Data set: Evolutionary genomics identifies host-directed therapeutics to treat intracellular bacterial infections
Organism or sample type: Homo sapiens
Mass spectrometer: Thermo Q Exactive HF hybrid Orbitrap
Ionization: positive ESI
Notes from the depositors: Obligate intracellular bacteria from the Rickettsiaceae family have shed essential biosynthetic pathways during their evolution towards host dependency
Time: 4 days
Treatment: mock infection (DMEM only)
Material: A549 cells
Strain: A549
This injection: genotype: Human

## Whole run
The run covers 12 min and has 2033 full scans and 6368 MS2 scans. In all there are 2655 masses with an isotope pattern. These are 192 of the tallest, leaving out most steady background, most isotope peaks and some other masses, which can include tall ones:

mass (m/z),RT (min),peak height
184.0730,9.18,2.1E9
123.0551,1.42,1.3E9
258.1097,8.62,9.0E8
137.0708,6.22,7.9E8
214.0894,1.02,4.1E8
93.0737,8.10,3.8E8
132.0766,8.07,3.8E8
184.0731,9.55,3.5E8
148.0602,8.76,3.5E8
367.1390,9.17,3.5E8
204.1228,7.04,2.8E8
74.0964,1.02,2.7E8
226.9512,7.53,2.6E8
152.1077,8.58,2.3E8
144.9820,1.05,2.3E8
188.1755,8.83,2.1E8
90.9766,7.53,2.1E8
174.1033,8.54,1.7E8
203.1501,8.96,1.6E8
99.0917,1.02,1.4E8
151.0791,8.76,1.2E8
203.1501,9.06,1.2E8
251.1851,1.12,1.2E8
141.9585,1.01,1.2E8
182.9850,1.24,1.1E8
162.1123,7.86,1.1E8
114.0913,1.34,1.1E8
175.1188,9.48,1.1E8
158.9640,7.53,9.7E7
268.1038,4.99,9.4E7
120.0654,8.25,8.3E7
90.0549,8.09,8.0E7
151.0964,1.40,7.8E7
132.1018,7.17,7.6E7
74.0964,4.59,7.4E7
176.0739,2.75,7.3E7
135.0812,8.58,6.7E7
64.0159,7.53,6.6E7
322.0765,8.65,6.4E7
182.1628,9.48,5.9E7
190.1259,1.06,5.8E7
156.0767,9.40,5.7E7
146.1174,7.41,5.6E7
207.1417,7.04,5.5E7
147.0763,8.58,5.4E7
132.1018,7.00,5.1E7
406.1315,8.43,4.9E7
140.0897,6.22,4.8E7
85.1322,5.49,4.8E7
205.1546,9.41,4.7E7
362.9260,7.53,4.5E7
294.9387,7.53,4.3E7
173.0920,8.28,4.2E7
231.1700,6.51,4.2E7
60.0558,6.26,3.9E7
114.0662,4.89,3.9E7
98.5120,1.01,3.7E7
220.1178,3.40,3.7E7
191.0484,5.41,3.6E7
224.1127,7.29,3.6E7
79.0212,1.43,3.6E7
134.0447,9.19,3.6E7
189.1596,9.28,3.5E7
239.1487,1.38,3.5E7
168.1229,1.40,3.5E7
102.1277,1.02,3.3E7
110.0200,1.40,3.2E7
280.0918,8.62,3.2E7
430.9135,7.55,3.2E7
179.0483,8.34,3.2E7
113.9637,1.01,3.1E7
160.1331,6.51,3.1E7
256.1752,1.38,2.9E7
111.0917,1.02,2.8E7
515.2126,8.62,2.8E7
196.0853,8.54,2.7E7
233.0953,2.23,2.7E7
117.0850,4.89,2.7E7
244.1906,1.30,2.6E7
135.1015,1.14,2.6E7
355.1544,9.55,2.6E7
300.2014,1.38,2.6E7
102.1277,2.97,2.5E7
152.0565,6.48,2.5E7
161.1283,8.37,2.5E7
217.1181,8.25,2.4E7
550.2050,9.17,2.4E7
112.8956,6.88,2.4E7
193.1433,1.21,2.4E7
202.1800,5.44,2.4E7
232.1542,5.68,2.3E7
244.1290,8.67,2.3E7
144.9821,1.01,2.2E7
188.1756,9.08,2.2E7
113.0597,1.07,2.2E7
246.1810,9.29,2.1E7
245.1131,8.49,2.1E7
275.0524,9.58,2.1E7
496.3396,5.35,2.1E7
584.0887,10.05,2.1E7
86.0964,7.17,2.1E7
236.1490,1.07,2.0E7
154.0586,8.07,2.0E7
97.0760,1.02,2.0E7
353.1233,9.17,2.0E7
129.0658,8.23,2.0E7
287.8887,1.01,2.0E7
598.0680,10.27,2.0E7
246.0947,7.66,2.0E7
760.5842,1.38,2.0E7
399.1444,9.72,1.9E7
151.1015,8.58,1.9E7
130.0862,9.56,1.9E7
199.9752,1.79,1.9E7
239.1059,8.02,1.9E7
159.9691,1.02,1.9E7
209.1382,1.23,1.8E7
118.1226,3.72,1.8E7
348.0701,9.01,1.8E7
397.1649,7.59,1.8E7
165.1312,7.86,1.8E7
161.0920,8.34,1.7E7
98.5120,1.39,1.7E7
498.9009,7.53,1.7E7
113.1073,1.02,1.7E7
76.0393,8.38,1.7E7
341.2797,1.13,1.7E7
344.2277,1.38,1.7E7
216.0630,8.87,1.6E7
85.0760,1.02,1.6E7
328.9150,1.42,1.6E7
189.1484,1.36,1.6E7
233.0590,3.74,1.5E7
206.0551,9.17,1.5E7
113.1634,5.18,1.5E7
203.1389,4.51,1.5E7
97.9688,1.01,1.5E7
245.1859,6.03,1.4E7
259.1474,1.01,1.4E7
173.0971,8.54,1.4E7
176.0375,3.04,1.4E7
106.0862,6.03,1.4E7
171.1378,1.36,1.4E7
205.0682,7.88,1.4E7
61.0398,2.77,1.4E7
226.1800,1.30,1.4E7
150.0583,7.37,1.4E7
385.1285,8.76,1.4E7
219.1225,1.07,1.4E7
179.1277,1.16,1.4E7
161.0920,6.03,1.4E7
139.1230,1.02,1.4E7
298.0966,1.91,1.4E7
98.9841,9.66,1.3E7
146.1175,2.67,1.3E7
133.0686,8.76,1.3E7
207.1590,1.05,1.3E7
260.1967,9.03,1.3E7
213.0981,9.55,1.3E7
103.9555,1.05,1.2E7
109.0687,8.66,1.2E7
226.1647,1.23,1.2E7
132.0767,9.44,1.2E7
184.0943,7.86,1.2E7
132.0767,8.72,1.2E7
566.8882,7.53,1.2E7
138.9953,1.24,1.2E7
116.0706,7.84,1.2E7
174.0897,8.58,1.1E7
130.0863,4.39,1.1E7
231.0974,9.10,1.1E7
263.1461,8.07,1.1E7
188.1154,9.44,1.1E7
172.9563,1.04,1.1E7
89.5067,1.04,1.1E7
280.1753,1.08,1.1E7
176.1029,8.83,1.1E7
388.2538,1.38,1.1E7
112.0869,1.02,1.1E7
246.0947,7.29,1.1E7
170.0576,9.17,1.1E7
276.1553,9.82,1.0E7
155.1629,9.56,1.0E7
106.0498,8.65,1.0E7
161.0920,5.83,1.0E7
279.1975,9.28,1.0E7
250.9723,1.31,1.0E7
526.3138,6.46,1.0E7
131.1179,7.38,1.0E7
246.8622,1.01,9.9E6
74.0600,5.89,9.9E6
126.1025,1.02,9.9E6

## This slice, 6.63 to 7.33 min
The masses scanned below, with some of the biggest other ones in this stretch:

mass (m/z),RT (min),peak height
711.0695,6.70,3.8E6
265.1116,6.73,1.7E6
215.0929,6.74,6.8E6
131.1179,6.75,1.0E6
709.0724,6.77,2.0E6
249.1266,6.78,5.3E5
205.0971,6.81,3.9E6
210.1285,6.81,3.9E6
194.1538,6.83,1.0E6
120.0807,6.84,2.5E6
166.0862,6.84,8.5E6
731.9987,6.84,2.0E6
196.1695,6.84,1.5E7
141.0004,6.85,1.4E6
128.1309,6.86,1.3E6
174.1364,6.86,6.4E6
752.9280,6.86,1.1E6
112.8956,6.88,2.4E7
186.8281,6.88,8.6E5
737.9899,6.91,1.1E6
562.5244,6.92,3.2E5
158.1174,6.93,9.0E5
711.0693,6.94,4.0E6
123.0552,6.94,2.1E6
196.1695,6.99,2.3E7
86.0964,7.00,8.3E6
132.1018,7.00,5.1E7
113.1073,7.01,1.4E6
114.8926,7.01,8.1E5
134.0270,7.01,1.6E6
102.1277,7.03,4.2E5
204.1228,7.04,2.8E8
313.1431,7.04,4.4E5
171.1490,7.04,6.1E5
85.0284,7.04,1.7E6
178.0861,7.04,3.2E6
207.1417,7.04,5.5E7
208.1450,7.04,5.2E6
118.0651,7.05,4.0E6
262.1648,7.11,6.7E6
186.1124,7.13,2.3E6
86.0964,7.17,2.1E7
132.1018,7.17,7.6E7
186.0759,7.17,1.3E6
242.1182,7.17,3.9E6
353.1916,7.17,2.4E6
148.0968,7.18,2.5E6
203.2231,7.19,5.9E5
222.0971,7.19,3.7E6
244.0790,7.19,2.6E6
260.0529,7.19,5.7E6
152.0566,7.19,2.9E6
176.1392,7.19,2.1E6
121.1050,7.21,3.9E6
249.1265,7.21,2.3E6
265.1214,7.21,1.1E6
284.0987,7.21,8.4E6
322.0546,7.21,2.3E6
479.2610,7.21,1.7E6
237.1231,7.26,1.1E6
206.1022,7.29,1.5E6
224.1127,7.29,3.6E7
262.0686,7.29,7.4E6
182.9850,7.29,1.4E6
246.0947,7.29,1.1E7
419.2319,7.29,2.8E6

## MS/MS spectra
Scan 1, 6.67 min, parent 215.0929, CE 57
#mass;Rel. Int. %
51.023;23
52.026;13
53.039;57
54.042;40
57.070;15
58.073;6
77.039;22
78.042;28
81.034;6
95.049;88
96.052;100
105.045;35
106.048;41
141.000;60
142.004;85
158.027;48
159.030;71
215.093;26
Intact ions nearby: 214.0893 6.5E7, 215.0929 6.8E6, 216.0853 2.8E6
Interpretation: Precursor loses C4H8 to 159.030. By mass alone: 105.045 C6H5N2+, 95.049 C6H7O+, 81.034 C5H5O+, 77.039 C6H5+, 57.070 C4H9+, 53.039 C4H5+, 51.023 C4H3+.

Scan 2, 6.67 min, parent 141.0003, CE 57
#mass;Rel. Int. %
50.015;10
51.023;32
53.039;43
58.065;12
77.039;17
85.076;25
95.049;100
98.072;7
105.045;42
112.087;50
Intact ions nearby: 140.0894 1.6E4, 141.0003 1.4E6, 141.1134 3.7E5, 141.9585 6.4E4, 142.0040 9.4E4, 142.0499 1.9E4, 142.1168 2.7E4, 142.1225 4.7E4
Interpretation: Composition C6H5O2S+; not identified further. Some main peaks are unassigned, so the spectrum may be mixed.

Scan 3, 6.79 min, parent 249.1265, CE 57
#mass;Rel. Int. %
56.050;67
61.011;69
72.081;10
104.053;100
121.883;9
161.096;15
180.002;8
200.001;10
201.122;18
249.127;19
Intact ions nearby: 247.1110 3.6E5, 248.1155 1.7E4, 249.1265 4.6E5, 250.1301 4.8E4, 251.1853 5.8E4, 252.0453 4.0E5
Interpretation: Tentatively met-val, CSCCC(N)C(=O)NC(C(=O)O)C(C)C or a related isomer (C10H20N2O3S, [M+H]+). Confidence 0.60. Class: Carboxylic acids and derivatives.
Assigned peaks: 56.050 C3H6N+ | 61.011 C2H5S+ | 72.081 C4H10N+ | 104.053 C4H10NS+ | 249.127 C10H21N2O3S+ precursor

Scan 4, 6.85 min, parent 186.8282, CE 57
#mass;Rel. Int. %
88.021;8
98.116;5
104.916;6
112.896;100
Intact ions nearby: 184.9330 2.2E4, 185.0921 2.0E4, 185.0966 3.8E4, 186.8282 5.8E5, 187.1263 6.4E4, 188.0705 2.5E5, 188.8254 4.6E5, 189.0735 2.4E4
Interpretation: Likely inorganic or metal-containing ion. Confidence 0.65.

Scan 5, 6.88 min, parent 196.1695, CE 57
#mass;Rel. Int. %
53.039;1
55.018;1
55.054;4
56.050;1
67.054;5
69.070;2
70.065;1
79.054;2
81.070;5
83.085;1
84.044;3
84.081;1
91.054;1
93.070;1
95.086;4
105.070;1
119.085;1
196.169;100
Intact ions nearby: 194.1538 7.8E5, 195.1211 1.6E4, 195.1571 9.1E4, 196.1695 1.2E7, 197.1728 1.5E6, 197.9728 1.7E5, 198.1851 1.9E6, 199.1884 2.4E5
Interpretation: Likely formula C12H21NO ([M+H]+, ion C12H22NO+). Confidence 0.75.
Ranked candidates for C12H21NO [M+H]+: 5-[(E)-oct-1-enyl]pyrrolidin-2-one, CCCCCCC=CC1CCC(=O)N1 0.17 | none of these 0.83
Assigned peaks: 53.039 C4H5+ | 55.018 C3H3O+ | 55.054 C4H7+ | 56.050 C3H6N+ | 67.054 C5H7+ | 69.070 C5H9+ | 70.065 C4H8N+ | 79.054 C6H7+ | 81.070 C6H9+ | 83.085 C6H11+ | 84.044 C4H6NO+ | 84.081 C5H10N+ | 91.054 C7H7+ | 93.070 C7H9+ | 95.086 C7H11+ | 105.070 C8H9+ | 119.085 C9H11+ | 196.169 C12H22NO+ precursor

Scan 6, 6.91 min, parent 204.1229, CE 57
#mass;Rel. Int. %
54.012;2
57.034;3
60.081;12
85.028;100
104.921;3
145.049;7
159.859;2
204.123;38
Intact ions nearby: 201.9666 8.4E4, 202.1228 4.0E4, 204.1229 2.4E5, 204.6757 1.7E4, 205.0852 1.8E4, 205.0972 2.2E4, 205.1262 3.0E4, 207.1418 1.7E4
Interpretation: Composition C9H18NO4+; not identified further. Confidence 1.00. Class: Carboxylic acids and derivatives.
Assigned peaks: 60.081 C3H10N+ | 85.028 C4H5O2+ | 145.049 C6H9O4+ (C3H9N lost) | 204.123 C9H18NO4+ precursor

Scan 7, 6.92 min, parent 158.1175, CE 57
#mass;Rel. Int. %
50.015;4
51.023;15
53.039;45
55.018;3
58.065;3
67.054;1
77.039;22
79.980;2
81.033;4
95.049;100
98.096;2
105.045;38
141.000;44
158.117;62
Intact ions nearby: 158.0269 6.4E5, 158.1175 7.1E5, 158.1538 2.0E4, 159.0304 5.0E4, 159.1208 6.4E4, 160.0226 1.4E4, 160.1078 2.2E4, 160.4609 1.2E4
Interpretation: Composition C8H16NO2+; not identified further. Confidence 0.98.
Assigned peaks: 51.023 C4H3+ | 53.039 C4H5+ | 77.039 C6H5+ | 81.033 C5H5O+ | 95.049 C6H7O+ | 158.117 C8H16NO2+ precursor

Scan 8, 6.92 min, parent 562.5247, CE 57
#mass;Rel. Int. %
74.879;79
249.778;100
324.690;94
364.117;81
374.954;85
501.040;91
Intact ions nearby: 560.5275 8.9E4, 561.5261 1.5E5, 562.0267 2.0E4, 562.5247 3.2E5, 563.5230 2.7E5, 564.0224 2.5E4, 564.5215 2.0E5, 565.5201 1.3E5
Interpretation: Likely inorganic or metal-containing ion. Confidence 0.65.

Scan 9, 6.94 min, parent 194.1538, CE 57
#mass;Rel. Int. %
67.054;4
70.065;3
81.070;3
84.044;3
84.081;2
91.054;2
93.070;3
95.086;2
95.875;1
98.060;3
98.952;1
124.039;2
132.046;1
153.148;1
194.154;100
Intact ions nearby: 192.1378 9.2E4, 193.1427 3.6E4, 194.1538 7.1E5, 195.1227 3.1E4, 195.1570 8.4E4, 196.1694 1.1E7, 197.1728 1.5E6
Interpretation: Composition C12H20NO+; not identified further. Confidence 0.96.
Ranked candidates for C12H19NO [M+H]+: 1-azatricyclo[7.3.1.05,13]tridecan-2-one, O=C1CCC2CCCC3CCCN1C32 0.14 | O=C1C2CCCCC2C2CCCCN12 0.10 | none of these 0.76
Assigned peaks: 67.054 C5H7+ | 70.065 C4H8N+ | 81.070 C6H9+ | 84.044 C4H6NO+ | 84.081 C5H10N+ | 91.054 C7H7+ | 93.070 C7H9+ | 95.086 C7H11+ (C5H9NO lost) | 98.060 C5H8NO+ (C7H12 lost) | 194.154 C12H20NO+ precursor

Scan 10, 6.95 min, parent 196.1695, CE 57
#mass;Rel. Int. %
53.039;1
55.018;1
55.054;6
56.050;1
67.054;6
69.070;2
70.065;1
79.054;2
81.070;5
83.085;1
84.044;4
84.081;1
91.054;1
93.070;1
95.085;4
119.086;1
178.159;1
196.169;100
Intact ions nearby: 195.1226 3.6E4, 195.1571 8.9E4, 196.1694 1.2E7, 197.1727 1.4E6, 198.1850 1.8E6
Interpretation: Likely formula C12H21NO ([M+H]+, ion C12H22NO+). Confidence 0.75.
Ranked candidates for C12H21NO [M+H]+: 5-[(E)-oct-1-enyl]pyrrolidin-2-one, CCCCCCC=CC1CCC(=O)N1 0.16 | none of these 0.84
Assigned peaks: 53.039 C4H5+ | 55.018 C3H3O+ | 55.054 C4H7+ | 56.050 C3H6N+ | 67.054 C5H7+ | 69.070 C5H9+ | 70.065 C4H8N+ | 79.054 C6H7+ | 81.070 C6H9+ | 83.085 C6H11+ | 84.044 C4H6NO+ | 84.081 C5H10N+ | 91.054 C7H7+ | 93.070 C7H9+ | 95.085 C7H11+ | 119.086 C9H11+ | 178.159 C12H20N+ (H2O lost) | 196.169 C12H22NO+ precursor

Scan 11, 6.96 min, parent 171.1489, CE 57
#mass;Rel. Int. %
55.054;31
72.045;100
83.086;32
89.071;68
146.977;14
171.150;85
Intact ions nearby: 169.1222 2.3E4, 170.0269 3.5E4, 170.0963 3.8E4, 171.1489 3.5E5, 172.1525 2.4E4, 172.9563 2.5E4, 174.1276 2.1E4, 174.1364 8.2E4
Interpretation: Likely formula C9H18N2O ([M+H]+, ion C9H19N2O+). Confidence 0.98.
Ranked candidates for C9H18N2O [M+H]+: 3-Cyclohexyl-1,1-dimethylurea, CN(C)C(=O)NC1CCCCC1 0.26 | none of these 0.74
Assigned peaks: 55.054 C4H7+ | 72.045 C3H6NO+ (C6H13N lost) | 83.086 C6H11+ (C3H8N2O lost) | 89.071 C3H9N2O+ (C6H10 lost) | 171.150 C9H19N2O+ precursor

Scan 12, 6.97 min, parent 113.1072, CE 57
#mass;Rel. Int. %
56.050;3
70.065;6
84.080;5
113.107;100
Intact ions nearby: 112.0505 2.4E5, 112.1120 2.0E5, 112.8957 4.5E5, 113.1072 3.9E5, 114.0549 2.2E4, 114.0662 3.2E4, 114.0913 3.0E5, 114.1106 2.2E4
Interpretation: Likely formula C6H12N2 ([M+H]+, ion C6H13N2+). Confidence 0.96.
Assigned peaks: 56.050 C3H6N+ (C3H7N lost) | 70.065 C4H8N+ (C2H5N lost) | 84.080 C5H10N+ (CH3N lost) | 113.107 C6H13N2+ precursor

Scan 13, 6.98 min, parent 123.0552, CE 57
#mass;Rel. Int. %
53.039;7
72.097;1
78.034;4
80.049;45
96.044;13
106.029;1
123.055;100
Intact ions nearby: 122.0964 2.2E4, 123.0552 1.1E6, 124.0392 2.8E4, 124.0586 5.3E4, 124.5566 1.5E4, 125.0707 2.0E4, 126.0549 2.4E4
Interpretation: [M+H]+ of Nicotinamide (C6H6N2O); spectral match. NC(=O)c1cccnc1. (Organoheterocyclic compounds / Pyridines and derivatives).
Assigned peaks: 53.039 C4H5+ (C2H2N2O lost) | 78.034 C5H4N+ (CH3NO lost) | 80.049 C5H6N+ (HNCO lost) | 96.044 C5H6NO+ (HCN lost) | 106.029 C6H4NO+ (NH3 lost) | 123.055 C6H7N2O+ precursor

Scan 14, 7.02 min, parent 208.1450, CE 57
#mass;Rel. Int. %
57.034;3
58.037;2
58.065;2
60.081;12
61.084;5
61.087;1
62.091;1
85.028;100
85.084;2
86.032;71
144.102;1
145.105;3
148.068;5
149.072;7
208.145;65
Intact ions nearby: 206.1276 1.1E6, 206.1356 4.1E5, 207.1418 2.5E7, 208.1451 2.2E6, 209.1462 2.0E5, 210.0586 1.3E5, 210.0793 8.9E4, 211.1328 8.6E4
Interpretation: By mass alone: 60.081 C3H10N+.

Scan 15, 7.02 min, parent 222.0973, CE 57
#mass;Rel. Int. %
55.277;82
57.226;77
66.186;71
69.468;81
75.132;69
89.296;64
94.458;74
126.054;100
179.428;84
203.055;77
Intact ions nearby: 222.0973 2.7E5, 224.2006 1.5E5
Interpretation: Composition C8H16NO6+; not identified further. This scan alone may not settle the call. Some main peaks are unassigned, so the spectrum may be mixed.

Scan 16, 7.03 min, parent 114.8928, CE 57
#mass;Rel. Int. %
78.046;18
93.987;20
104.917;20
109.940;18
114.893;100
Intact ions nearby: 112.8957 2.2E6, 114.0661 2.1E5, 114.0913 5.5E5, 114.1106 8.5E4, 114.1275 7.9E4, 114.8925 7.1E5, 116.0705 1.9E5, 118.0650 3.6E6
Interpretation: Likely inorganic or metal-containing ion. Confidence 0.65.

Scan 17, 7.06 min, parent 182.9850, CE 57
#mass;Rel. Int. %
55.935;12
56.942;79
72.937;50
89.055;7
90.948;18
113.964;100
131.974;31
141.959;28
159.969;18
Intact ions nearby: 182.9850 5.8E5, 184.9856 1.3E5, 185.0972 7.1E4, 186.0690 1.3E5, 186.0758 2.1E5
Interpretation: Likely inorganic or metal-containing ion. Confidence 0.80.

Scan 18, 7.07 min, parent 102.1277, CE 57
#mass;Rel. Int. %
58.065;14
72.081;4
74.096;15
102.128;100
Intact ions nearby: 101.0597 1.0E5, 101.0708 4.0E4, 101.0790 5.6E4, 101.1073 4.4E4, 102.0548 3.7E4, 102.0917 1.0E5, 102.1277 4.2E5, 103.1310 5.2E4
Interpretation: [M+H]+ of C6H15N, probably Triethylamine, CCN(CC)CC. Confidence 0.77. Class: Organonitrogen compounds.
Ranked candidates for C6H15N [M+H]+: Triethylamine, CCN(CC)CC 0.77 | none of these 0.23
Assigned peaks: 58.065 C3H8N+ (C3H8 lost) | 72.081 C4H10N+ (C2H6 lost) | 74.096 C4H12N+ (C2H4 lost) | 102.128 C6H16N+ precursor

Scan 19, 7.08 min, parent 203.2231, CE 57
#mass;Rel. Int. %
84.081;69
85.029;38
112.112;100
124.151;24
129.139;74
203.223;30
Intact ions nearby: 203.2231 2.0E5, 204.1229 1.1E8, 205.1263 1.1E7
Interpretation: [M+H]+ of C10H26N4, probably Spermine, NCCCNCCCCNCCCN.

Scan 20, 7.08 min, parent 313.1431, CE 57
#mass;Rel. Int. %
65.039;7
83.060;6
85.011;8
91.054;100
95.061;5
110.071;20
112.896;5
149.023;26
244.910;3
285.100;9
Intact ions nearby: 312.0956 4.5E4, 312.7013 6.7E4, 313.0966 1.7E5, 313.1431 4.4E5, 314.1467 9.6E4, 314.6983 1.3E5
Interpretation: Tentatively Benzyl butyl phthalate, CCCCOC(=O)c1ccccc1C(=O)OCc1ccccc1 or a related isomer (C19H20O4, [M+H]+). Confidence 0.52. Class: Benzene and substituted derivatives. This scan alone may not settle the call.
Ranked candidates for C19H20O4 [M+H]+: Benzyl butyl phthalate, CCCCOC(=O)c1ccccc1C(=O)OCc1ccccc1 0.30 | Neopentyl glycol dibenzoate, CC(C)(COC(=O)c1ccccc1)COC(=O)c1ccccc1 0.11 | none of these 0.59
Assigned peaks: 65.039 C5H5+ | 91.054 C7H7+ | 149.023 C8H5O3+

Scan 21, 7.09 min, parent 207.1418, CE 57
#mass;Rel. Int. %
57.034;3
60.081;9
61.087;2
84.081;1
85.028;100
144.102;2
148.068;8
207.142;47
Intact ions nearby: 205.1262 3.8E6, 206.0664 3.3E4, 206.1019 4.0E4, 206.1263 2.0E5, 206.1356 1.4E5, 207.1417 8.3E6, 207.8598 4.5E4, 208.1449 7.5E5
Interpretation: Ranked ion formulas (unconfirmed): C10H23O2S+ 0.18.

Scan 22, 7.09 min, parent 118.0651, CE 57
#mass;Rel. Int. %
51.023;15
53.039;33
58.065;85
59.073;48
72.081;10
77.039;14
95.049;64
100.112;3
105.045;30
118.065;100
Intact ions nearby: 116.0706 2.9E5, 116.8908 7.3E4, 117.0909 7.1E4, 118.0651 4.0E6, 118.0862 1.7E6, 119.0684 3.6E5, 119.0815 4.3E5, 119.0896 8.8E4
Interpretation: Composition C8H8N+; not identified further.

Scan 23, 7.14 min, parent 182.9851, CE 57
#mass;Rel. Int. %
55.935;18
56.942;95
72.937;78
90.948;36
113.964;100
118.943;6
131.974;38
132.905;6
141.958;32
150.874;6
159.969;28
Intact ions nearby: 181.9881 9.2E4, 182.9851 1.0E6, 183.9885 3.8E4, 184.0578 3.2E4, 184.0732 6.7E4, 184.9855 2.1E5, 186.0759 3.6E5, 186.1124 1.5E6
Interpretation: Likely inorganic or metal-containing ion. Confidence 0.80.

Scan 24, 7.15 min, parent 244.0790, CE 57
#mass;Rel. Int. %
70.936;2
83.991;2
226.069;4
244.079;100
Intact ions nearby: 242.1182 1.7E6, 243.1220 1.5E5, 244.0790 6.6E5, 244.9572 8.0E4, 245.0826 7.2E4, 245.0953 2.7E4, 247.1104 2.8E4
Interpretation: Elutes with scan 15, and together they fit one molecule, C8H15NO6, as [M+H]+ there and [M+Na]+ here. The ion is then C8H15NNaO6+.
Ranked candidates for C8H15NO6 [M+Na]+: N-acetylglucosamine, CC(=O)NC1C(O)OC(CO)C(O)C1O 0.22 | none of these 0.78
Assigned peaks: 226.069 C8H13NNaO5+ (H2O lost) | 244.079 C8H15NNaO6+ precursor

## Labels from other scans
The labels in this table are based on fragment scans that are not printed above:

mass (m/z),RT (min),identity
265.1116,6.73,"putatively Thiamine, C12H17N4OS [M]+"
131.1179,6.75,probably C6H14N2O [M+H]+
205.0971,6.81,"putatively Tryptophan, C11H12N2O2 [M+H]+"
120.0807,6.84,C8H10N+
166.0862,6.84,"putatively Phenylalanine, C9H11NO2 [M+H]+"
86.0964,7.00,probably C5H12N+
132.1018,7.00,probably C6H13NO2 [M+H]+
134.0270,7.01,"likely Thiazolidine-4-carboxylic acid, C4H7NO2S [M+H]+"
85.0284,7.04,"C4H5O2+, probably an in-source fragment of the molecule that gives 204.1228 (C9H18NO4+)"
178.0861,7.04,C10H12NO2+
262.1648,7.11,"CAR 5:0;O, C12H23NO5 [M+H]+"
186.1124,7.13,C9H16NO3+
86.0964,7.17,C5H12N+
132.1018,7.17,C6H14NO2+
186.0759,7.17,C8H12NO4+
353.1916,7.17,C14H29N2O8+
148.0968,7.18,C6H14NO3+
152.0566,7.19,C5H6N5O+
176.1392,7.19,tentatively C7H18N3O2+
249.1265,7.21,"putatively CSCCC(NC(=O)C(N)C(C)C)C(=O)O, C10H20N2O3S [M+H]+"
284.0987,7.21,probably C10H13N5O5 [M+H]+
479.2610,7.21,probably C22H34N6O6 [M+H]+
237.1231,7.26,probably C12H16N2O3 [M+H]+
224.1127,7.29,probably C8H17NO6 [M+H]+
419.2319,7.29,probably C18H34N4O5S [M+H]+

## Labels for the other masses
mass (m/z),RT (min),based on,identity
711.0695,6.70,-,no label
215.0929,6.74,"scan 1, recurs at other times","no label (perhaps background, or a peak's tail)"
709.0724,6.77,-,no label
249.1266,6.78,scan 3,"tentatively met-val or an isomer, C10H20N2O3S [M+H]+"
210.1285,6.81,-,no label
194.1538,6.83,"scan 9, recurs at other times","C12H20NO+ (perhaps background, or a peak's tail)"
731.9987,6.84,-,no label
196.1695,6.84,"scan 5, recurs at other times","probably C12H21NO [M+H]+ (perhaps background, or a peak's tail)"
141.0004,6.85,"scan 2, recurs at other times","probably C6H5O2S+ (the spectrum may be mixed) (perhaps background, or a peak's tail)"
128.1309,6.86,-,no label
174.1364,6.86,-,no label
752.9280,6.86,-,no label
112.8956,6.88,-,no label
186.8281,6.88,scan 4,probably an inorganic or metal-containing ion
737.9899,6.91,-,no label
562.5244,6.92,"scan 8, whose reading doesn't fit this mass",no label
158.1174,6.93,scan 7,C8H16NO2+
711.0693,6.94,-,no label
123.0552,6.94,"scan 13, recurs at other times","putatively Nicotinamide, C6H6N2O [M+H]+ (perhaps background, or a peak's tail)"
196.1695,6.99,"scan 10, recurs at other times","probably C12H21NO [M+H]+ (perhaps background, or a peak's tail)"
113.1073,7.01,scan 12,probably C6H12N2 [M+H]+
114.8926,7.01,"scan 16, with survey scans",probably an isotope peak of 112.8957
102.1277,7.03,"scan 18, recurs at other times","likely Triethylamine, C6H15N [M+H]+, usually a lab contaminant (perhaps background, or a peak's tail)"
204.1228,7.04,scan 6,C9H18NO4+
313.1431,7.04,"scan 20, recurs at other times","tentatively Benzyl butyl phthalate or an isomer, C19H20O4 [M+H]+, usually a lab contaminant (perhaps background, or a peak's tail)"
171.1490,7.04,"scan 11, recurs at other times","probably C9H18N2O [M+H]+ (perhaps background, or a peak's tail)"
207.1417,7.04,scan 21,no label
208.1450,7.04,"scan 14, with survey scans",probably an isotope peak of 207.1417
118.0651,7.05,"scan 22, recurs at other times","probably C8H8N+ (perhaps background, or a peak's tail)"
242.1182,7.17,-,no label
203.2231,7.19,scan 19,"likely Spermine, C10H26N4 [M+H]+"
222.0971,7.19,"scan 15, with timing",probably [M+H]+ of the molecule that gives 244.0790 (C8H15NO6)
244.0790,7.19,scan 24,probably C8H15NO6 [M+Na]+
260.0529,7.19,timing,probably [M+K]+ of the molecule that gives 244.0790 (C8H15NO6)
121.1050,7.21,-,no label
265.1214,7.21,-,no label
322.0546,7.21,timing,probably [M+K]+ of the molecule that gives 284.0987 (C10H13N5O5)
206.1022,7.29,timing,probably [M+H-H2O]+ of the molecule that gives 224.1127 (C8H17NO6)
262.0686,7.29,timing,probably [M+K]+ of the molecule that gives 224.1127 (C8H17NO6)
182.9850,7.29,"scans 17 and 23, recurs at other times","probably an inorganic or metal-containing ion (perhaps background, or a peak's tail)"
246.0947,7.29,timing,probably [M+Na]+ of the molecule that gives 224.1127 (C8H17NO6)

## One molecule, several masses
- At 7.19 min, 3 masses probably come from one molecule, C8H15NO6: 244.0790 [M+Na]+, 222.0971 [M+H]+ and 260.0529 [M+K]+.
- At 7.21 min, 2 masses probably come from one molecule, C10H13N5O5: 284.0987 [M+H]+ and 322.0546 [M+K]+.
- At 7.29 min, 4 masses probably come from one molecule, C8H17NO6: 224.1127 [M+H]+, 246.0947 [M+Na]+, 262.0686 [M+K]+ and 206.1022 [M+H-H2O]+.